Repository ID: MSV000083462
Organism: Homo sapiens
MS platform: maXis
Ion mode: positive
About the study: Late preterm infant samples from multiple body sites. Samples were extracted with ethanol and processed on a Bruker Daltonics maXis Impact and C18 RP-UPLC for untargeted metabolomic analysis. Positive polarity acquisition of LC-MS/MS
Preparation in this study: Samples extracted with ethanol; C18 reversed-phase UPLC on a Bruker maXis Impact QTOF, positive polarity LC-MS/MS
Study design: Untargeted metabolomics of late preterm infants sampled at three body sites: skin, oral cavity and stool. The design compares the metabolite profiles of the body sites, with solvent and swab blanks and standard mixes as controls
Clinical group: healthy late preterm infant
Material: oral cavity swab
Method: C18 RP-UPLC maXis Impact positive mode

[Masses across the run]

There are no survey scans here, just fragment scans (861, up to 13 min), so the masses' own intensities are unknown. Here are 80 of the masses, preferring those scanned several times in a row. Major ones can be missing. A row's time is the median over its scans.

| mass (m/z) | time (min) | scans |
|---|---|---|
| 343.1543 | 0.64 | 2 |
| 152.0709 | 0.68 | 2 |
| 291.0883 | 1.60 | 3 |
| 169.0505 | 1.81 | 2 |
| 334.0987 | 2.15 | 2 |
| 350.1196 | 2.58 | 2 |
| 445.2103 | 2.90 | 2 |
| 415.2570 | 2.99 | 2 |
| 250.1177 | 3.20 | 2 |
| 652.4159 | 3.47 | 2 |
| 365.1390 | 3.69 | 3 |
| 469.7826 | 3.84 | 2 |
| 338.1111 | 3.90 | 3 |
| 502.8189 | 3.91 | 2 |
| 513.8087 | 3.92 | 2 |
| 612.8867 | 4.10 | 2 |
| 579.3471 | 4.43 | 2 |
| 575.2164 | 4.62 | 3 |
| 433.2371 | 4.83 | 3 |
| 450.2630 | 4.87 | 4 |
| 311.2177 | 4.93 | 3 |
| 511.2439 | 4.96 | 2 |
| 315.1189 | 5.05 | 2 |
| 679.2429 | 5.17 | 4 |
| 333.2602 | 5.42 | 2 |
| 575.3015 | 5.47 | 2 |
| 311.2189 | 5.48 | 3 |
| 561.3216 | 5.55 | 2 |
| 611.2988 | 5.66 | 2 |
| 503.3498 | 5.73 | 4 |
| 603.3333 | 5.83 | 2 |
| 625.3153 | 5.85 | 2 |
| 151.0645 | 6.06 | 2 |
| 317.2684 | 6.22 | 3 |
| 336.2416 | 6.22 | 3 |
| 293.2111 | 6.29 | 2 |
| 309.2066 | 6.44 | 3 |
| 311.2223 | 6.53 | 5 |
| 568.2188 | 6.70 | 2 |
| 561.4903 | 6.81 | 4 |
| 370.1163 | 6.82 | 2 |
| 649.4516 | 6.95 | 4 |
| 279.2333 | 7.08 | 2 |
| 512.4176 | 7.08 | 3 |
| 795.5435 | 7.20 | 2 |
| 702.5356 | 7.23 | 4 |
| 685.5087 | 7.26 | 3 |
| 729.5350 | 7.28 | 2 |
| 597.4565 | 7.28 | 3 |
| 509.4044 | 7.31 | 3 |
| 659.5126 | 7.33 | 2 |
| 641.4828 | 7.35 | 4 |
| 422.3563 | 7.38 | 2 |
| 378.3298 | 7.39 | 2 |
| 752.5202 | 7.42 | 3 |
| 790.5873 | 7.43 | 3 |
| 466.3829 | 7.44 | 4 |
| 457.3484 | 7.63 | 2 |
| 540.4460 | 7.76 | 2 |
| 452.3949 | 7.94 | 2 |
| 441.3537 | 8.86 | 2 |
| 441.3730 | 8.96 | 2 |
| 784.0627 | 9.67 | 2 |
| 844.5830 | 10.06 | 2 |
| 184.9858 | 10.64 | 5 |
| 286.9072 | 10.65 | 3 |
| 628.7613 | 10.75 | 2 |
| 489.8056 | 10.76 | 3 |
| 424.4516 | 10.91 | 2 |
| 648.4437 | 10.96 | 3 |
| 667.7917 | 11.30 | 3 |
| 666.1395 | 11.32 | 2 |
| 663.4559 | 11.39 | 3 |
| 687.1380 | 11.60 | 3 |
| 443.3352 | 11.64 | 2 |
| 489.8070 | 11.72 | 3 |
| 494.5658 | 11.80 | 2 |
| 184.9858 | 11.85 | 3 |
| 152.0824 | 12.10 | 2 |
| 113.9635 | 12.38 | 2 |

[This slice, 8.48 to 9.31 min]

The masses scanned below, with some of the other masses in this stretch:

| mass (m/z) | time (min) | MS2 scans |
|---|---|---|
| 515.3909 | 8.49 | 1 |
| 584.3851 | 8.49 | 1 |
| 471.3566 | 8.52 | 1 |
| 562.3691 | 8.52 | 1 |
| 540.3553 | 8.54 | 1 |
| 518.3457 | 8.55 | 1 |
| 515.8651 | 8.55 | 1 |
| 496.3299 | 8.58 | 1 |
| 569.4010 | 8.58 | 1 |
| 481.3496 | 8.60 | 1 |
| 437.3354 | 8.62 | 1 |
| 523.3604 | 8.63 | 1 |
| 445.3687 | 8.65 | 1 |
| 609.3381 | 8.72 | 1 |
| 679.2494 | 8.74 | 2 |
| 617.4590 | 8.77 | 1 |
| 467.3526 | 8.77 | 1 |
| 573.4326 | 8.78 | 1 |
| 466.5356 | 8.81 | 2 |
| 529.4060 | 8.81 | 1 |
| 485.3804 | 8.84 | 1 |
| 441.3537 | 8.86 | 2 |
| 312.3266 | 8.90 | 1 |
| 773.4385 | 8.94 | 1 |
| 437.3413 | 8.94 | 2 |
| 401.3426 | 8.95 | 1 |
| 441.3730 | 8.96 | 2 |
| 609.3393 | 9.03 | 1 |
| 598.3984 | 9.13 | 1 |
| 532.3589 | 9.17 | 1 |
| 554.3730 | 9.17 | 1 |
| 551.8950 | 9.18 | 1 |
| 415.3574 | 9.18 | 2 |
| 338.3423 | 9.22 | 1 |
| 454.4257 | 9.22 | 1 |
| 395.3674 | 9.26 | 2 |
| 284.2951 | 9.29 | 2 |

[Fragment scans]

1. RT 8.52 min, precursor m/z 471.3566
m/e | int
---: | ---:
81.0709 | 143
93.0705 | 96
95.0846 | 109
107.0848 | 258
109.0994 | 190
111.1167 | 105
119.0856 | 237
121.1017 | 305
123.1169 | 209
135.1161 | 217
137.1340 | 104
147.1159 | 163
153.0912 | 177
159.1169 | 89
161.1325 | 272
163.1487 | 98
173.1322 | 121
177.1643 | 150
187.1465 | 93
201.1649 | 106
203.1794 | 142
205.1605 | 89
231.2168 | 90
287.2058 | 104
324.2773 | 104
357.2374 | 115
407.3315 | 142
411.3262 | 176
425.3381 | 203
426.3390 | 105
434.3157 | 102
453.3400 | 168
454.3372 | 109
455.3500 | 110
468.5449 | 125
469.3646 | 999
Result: Fragments with one fitting formula: 163.1487 C12H19+, 137.1340 C10H17+, 121.1017 C9H13+, 111.1167 C8H15+, 93.0705 C7H9+, 81.0709 C6H9+.

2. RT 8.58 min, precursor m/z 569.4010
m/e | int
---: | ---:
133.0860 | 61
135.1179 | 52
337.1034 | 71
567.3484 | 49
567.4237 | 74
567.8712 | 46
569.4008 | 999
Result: Ion formula probably C30H58NaO8+. Another ion of the same compound would help confirm this.

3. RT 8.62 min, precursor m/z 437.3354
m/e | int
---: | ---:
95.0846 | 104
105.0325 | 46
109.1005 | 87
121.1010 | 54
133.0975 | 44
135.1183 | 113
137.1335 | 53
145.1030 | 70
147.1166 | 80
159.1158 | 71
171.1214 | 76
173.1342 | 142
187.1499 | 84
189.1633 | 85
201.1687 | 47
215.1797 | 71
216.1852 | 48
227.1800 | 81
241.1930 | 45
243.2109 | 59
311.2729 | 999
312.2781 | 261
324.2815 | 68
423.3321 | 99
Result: Fragments with one fitting formula: 173.1342 C13H17+, 137.1335 C10H17+, 135.1183 C10H15+.

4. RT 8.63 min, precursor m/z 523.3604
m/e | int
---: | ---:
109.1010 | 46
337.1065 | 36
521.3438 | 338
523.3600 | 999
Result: Ion formula probably C28H52NaO7+. This scan alone may not settle the call.

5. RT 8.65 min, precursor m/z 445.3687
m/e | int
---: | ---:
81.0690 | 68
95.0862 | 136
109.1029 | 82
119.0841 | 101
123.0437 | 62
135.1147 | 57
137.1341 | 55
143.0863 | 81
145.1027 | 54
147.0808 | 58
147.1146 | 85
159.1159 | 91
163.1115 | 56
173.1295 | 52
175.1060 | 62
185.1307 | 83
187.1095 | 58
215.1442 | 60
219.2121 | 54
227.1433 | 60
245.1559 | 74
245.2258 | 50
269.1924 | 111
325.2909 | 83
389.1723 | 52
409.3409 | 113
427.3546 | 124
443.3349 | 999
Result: Ion formula probably C29H49O3+. Some main peaks are unassigned, so the spectrum may be mixed.

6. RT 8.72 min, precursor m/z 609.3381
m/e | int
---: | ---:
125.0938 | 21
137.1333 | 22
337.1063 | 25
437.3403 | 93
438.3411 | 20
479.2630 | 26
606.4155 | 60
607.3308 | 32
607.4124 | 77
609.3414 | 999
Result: Ion formula probably C34H50NaO8+. This scan alone may not settle the call.

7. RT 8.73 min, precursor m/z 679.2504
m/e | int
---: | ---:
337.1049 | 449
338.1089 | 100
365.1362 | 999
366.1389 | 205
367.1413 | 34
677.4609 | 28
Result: Tentative formulas, best first: C29H43O18+ 0.24.

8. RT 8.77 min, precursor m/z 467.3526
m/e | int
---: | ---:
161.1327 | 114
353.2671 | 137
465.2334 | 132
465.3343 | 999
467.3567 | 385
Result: Ion formula probably C29H48NaO3+. Another ion of the same compound would help confirm this.

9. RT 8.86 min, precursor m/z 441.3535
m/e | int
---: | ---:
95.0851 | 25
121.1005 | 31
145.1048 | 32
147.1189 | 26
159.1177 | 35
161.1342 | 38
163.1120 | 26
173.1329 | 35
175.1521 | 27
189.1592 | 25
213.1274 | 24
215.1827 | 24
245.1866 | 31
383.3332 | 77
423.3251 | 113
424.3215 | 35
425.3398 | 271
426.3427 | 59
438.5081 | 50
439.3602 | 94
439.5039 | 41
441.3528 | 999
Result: Fragments with one fitting formula: 161.1342 C12H17+, 159.1177 C12H15+.

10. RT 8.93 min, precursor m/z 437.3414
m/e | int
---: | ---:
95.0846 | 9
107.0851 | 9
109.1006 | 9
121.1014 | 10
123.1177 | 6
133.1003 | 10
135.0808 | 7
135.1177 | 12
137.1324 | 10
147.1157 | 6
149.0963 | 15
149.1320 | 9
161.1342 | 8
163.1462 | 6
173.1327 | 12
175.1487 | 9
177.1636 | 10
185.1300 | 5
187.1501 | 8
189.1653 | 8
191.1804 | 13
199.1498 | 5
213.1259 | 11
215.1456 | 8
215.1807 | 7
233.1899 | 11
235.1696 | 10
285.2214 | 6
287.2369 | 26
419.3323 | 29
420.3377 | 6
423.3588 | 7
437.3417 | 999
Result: Likely formula C30H44O2 ([M+H]+, ion C30H45O2+). Likely class: Prenol lipids.
Peak assignments: 95.0846 C7H11+ | 107.0851 C8H11+ | 109.1006 C8H13+ | 121.1014 C9H13+ | 123.1177 C9H15+ | 135.0808 C9H11O+ | 135.1177 C10H15+ | 137.1324 C10H17+ | 149.0963 C10H13O+ | 149.1320 C11H17+ | 161.1342 C12H17+ | 173.1327 C13H17+ | 175.1487 C13H19+ | 177.1636 C13H21+ | 187.1501 C14H19+ | 189.1653 C14H21+ | 191.1804 C14H23+ | 199.1498 C15H19+ | 215.1456 C15H19O+ | 215.1807 C16H23+ | 233.1899 C16H25O+ | 235.1696 C15H23O2+ | 285.2214 C20H29O+ | 287.2369 C20H31O+ | 419.3323 C30H43O+ | 437.3417 precursor
Candidates for C30H44O2 [M+H]+, with the chance of each: CC1CCC2(C)CCC3(C)C(=CC(=O)C4C5(C)C=CC(=O)C(C)(C)C5CCC43C)C2C1C (in silico): 7% | CC1(C)CCC2(C)CCC3(C)C(=CC(=O)C4C5(C)C=CC(=O)C(C)(C)C5CCC43C)C2C1 (in silico): 5% | other: 88%

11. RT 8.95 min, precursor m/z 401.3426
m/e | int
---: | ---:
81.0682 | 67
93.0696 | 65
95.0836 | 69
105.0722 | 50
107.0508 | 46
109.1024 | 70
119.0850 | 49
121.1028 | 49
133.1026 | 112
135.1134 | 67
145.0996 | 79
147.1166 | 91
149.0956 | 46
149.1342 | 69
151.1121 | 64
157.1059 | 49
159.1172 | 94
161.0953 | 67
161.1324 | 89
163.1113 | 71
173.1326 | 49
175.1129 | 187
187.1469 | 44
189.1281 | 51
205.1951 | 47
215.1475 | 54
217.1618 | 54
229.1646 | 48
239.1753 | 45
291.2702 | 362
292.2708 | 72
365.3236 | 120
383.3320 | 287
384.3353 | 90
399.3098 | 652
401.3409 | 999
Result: The ion is C27H45O2+. Likely class: Steroids and steroid derivatives.
Peak assignments: 93.0696 C7H9+ | 107.0508 C7H7O+ | 109.1024 C8H13+ | 119.0850 C9H11+ | 121.1028 C9H13+ | 133.1026 C10H13+ | 147.1166 C11H15+ | 149.0956 C10H13O+ | 149.1342 C11H17+ | 151.1121 C10H15O+ | 159.1172 C12H15+ | 161.1324 C12H17+ | 163.1113 C11H15O+ | 173.1326 C13H17+ | 175.1129 C12H15O+ | 189.1281 C13H17O+ | 205.1951 C15H25+ | 291.2702 C20H35O+ | 365.3236 C27H41+ | 383.3320 C27H43O+ | 401.3409 precursor
Candidates for C27H44O2 [M+H]+, with the chance of each: 7-Oxocholesterol, CC(C)CCCC(C)C1CCC2C3C(=O)C=C4CC(O)CCC4(C)C3CCC12C: 26% | alfacalcidol, C=C1C(=CC=C2CCCC3(C)C2CCC3C(C)CCCC(C)C)CC(O)CC1O: 12% | 3beta-hydroxy-5-cholesten-26-al, CC(C=O)CCCC(C)C1CCC2C3CC=C4CC(O)CCC4(C)C3CCC12C: 4% | other: 58%

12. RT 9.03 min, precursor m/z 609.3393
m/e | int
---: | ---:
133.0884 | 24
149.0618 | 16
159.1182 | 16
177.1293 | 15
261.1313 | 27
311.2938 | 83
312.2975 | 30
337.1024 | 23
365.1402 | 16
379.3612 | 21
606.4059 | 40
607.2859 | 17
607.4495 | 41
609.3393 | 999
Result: Ion formula probably C34H50NaO8+. This scan alone may not settle the call.

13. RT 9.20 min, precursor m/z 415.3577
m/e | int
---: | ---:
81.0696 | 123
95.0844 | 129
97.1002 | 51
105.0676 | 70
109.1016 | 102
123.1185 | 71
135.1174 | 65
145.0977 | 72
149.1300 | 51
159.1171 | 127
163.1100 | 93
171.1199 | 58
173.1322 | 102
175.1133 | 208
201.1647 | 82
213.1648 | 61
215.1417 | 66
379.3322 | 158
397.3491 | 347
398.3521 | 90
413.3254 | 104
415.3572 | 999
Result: Ion formula probably C28H47O2+. Likely class: Steroids and steroid derivatives.
Peak assignments: 81.0696 C6H9+ | 97.1002 C7H13+ | 109.1016 C8H13+ | 123.1185 C9H15+ | 135.1174 C10H15+ | 159.1171 C12H15+ | 173.1322 C13H17+ | 175.1133 C12H15O+ | 201.1647 C15H21+ | 213.1648 C16H21+ | 397.3491 C28H45O+ | 415.3572 precursor
Candidates for C28H46O2 [M+H]+, with the chance of each: CC(C)C(C)C(O)CC(C)C1CCC2C3=CC=C4CC(O)CCC4(C)C3CCC21C: 19% | C=C(CCC(C)C1CCC2C3=C(CCC21C)C1(C)CCC(O)CC1C(O)C3)C(C)C: 8% | C=C(CCC(C)C1CCC2C3C(O)C(O)C4=CCCCC4(C)C3CCC12C)C(C)C: 5% | C=C(CCC(C)C1CCC2C3=CC(O)C4CC(O)CCC4(C)C3CCC21C)C(C)C: 4% | other: 64%

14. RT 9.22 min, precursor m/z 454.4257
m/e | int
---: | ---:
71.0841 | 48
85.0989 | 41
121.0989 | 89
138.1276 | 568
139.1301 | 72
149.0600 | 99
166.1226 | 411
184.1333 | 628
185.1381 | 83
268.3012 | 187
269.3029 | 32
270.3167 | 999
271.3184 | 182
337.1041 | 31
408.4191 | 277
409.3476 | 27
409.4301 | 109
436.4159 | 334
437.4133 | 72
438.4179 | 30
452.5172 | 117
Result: Tentatively 10-(octadecylamino)-10-oxodecanoic acid, CCCCCCCCCCCCCCCCCCNC(=O)CCCCCCCCC(=O)O or a related isomer (C28H55NO3, [M+H]+). Likely class: Fatty Acyls.
Peak assignments: 138.1276 C9H16N+ | 166.1226 C10H16NO+ | 184.1333 C10H18NO2+ | 268.3012 C18H38N+ | 270.3167 C18H40N+ | 408.4191 C27H54NO+ | 436.4159 C28H54NO2+

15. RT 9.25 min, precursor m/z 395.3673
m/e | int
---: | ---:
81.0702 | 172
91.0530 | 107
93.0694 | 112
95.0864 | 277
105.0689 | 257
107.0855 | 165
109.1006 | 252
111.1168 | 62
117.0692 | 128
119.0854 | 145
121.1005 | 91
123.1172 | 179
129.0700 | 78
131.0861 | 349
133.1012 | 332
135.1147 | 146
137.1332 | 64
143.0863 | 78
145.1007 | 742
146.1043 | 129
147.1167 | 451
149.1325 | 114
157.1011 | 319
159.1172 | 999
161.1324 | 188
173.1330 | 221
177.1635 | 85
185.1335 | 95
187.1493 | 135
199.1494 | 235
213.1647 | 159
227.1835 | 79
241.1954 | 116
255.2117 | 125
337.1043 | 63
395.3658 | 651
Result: Ion formula probably C29H47+.
Peak assignments: 81.0702 C6H9+ | 93.0694 C7H9+ | 95.0864 C7H11+ | 105.0689 C8H9+ | 107.0855 C8H11+ | 109.1006 C8H13+ | 111.1168 C8H15+ | 117.0692 C9H9+ | 119.0854 C9H11+ | 121.1005 C9H13+ | 123.1172 C9H15+ | 129.0700 C10H9+ | 131.0861 C10H11+ | 133.1012 C10H13+ | 137.1332 C10H17+ | 143.0863 C11H11+ | 145.1007 C11H13+ | 147.1167 C11H15+ | 149.1325 C11H17+ | 157.1011 C12H13+ | 159.1172 C12H15+ | 161.1324 C12H17+ | 173.1330 C13H17+ | 177.1635 C13H21+ | 185.1335 C14H17+ | 187.1493 C14H19+ | 199.1494 C15H19+ | 213.1647 C16H21+ | 241.1954 C18H25+ | 255.2117 C19H27+ | 395.3658 precursor
Candidates, with the chance of each: Ikshusterol, CCC(CCC(C)C1CCC2C3C(O)C=C4CC(O)CCC4(C)C3CCC12C)C(C)C as [M+H-2H2O]+: 19% | Stigmast-4-ene-3,6-diol, CCC(CCC(C)C1CCC2C3CC(O)C4=CC(O)CCC4(C)C3CCC12C)C(C)C as [M+H-2H2O]+: 4% | CCC(CCC(C)C1CCC2C3C=CC4=CC=CCC4(C)C3CCC12C)C(C)C as [M+H]+: 4% | other: 73%

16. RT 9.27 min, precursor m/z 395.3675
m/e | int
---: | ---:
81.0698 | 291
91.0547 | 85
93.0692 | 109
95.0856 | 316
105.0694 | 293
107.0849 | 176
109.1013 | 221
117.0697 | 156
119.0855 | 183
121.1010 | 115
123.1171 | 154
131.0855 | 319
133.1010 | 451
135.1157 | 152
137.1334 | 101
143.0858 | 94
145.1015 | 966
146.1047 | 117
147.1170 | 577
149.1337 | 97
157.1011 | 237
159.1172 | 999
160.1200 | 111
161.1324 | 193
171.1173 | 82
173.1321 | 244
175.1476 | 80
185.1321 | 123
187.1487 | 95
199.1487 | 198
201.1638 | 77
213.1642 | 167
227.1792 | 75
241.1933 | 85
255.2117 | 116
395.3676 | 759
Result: Ion formula probably C29H47+.
Peak assignments: 81.0698 C6H9+ | 91.0547 C7H7+ | 93.0692 C7H9+ | 95.0856 C7H11+ | 105.0694 C8H9+ | 107.0849 C8H11+ | 109.1013 C8H13+ | 117.0697 C9H9+ | 119.0855 C9H11+ | 121.1010 C9H13+ | 123.1171 C9H15+ | 131.0855 C10H11+ | 133.1010 C10H13+ | 137.1334 C10H17+ | 143.0858 C11H11+ | 145.1015 C11H13+ | 147.1170 C11H15+ | 149.1337 C11H17+ | 157.1011 C12H13+ | 159.1172 C12H15+ | 161.1324 C12H17+ | 171.1173 C13H15+ | 173.1321 C13H17+ | 175.1476 C13H19+ | 185.1321 C14H17+ | 187.1487 C14H19+ | 199.1487 C15H19+ | 201.1638 C15H21+ | 213.1642 C16H21+ | 227.1792 C17H23+ | 255.2117 C19H27+ | 395.3676 precursor
Candidates, with the chance of each: Ikshusterol, CCC(CCC(C)C1CCC2C3C(O)C=C4CC(O)CCC4(C)C3CCC12C)C(C)C as [M+H-2H2O]+: 19% | Stigmast-4-ene-3,6-diol, CCC(CCC(C)C1CCC2C3CC(O)C4=CC(O)CCC4(C)C3CCC12C)C(C)C as [M+H-2H2O]+: 4% | CCC(CCC(C)C1CCC2C3C=CC4=CC=CCC4(C)C3CCC12C)C(C)C as [M+H]+: 4% | other: 73%

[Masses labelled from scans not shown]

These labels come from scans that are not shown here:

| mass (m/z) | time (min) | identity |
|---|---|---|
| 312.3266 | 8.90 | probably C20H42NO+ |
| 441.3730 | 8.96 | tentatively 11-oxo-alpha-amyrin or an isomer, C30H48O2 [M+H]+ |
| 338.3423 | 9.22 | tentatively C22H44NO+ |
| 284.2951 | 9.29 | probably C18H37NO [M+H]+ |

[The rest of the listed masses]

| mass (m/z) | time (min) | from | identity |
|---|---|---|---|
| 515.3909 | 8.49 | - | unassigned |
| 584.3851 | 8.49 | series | probably a PEG-type polymer or detergent, one of a series with steps of C2H4O |
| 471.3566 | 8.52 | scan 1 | unassigned |
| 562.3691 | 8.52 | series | probably a PEG-type polymer or detergent, one of a series with steps of C2H4O |
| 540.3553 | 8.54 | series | probably a PEG-type polymer or detergent, one of a series with steps of C2H4O |
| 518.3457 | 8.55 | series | probably a PEG-type polymer or detergent, one of a series with steps of C2H4O |
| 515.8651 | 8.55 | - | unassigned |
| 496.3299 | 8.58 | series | probably a PEG-type polymer or detergent, one of a series with steps of C2H4O |
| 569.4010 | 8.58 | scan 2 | tentatively C30H58NaO8+ |
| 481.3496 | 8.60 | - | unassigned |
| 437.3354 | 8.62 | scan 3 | unassigned |
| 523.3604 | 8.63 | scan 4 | tentatively C28H52NaO7+ |
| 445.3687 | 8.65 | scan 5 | tentatively C29H49O3+ (the spectrum may be mixed) |
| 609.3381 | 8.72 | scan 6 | tentatively C34H50NaO8+ |
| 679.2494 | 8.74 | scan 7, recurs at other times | unassigned (perhaps background, or a peak's tail) |
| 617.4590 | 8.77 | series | probably a PEG-type polymer or detergent, one of a series with steps of C2H4O |
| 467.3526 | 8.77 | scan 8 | tentatively C29H48NaO3+ |
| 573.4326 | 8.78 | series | probably a PEG-type polymer or detergent, one of a series with steps of C2H4O |
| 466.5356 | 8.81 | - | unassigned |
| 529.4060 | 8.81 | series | probably a PEG-type polymer or detergent, one of a series with steps of C2H4O |
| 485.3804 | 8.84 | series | probably a PEG-type polymer or detergent, one of a series with steps of C2H4O |
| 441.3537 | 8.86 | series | probably a PEG-type polymer or detergent, one of a series with steps of C2H4O |
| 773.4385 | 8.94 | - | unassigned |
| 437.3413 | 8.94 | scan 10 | probably C30H44O2 [M+H]+ |
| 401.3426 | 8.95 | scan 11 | C27H45O2+ |
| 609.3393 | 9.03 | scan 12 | tentatively C34H50NaO8+ |
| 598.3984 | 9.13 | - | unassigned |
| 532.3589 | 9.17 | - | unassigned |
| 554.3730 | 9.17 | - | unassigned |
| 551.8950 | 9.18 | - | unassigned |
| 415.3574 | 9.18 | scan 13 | tentatively C28H47O2+ |
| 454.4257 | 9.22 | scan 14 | tentatively 10-(octadecylamino)-10-oxodecanoic acid or an isomer, C28H55NO3 [M+H]+, usually a lab contaminant |
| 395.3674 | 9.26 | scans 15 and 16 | tentatively C29H47+ |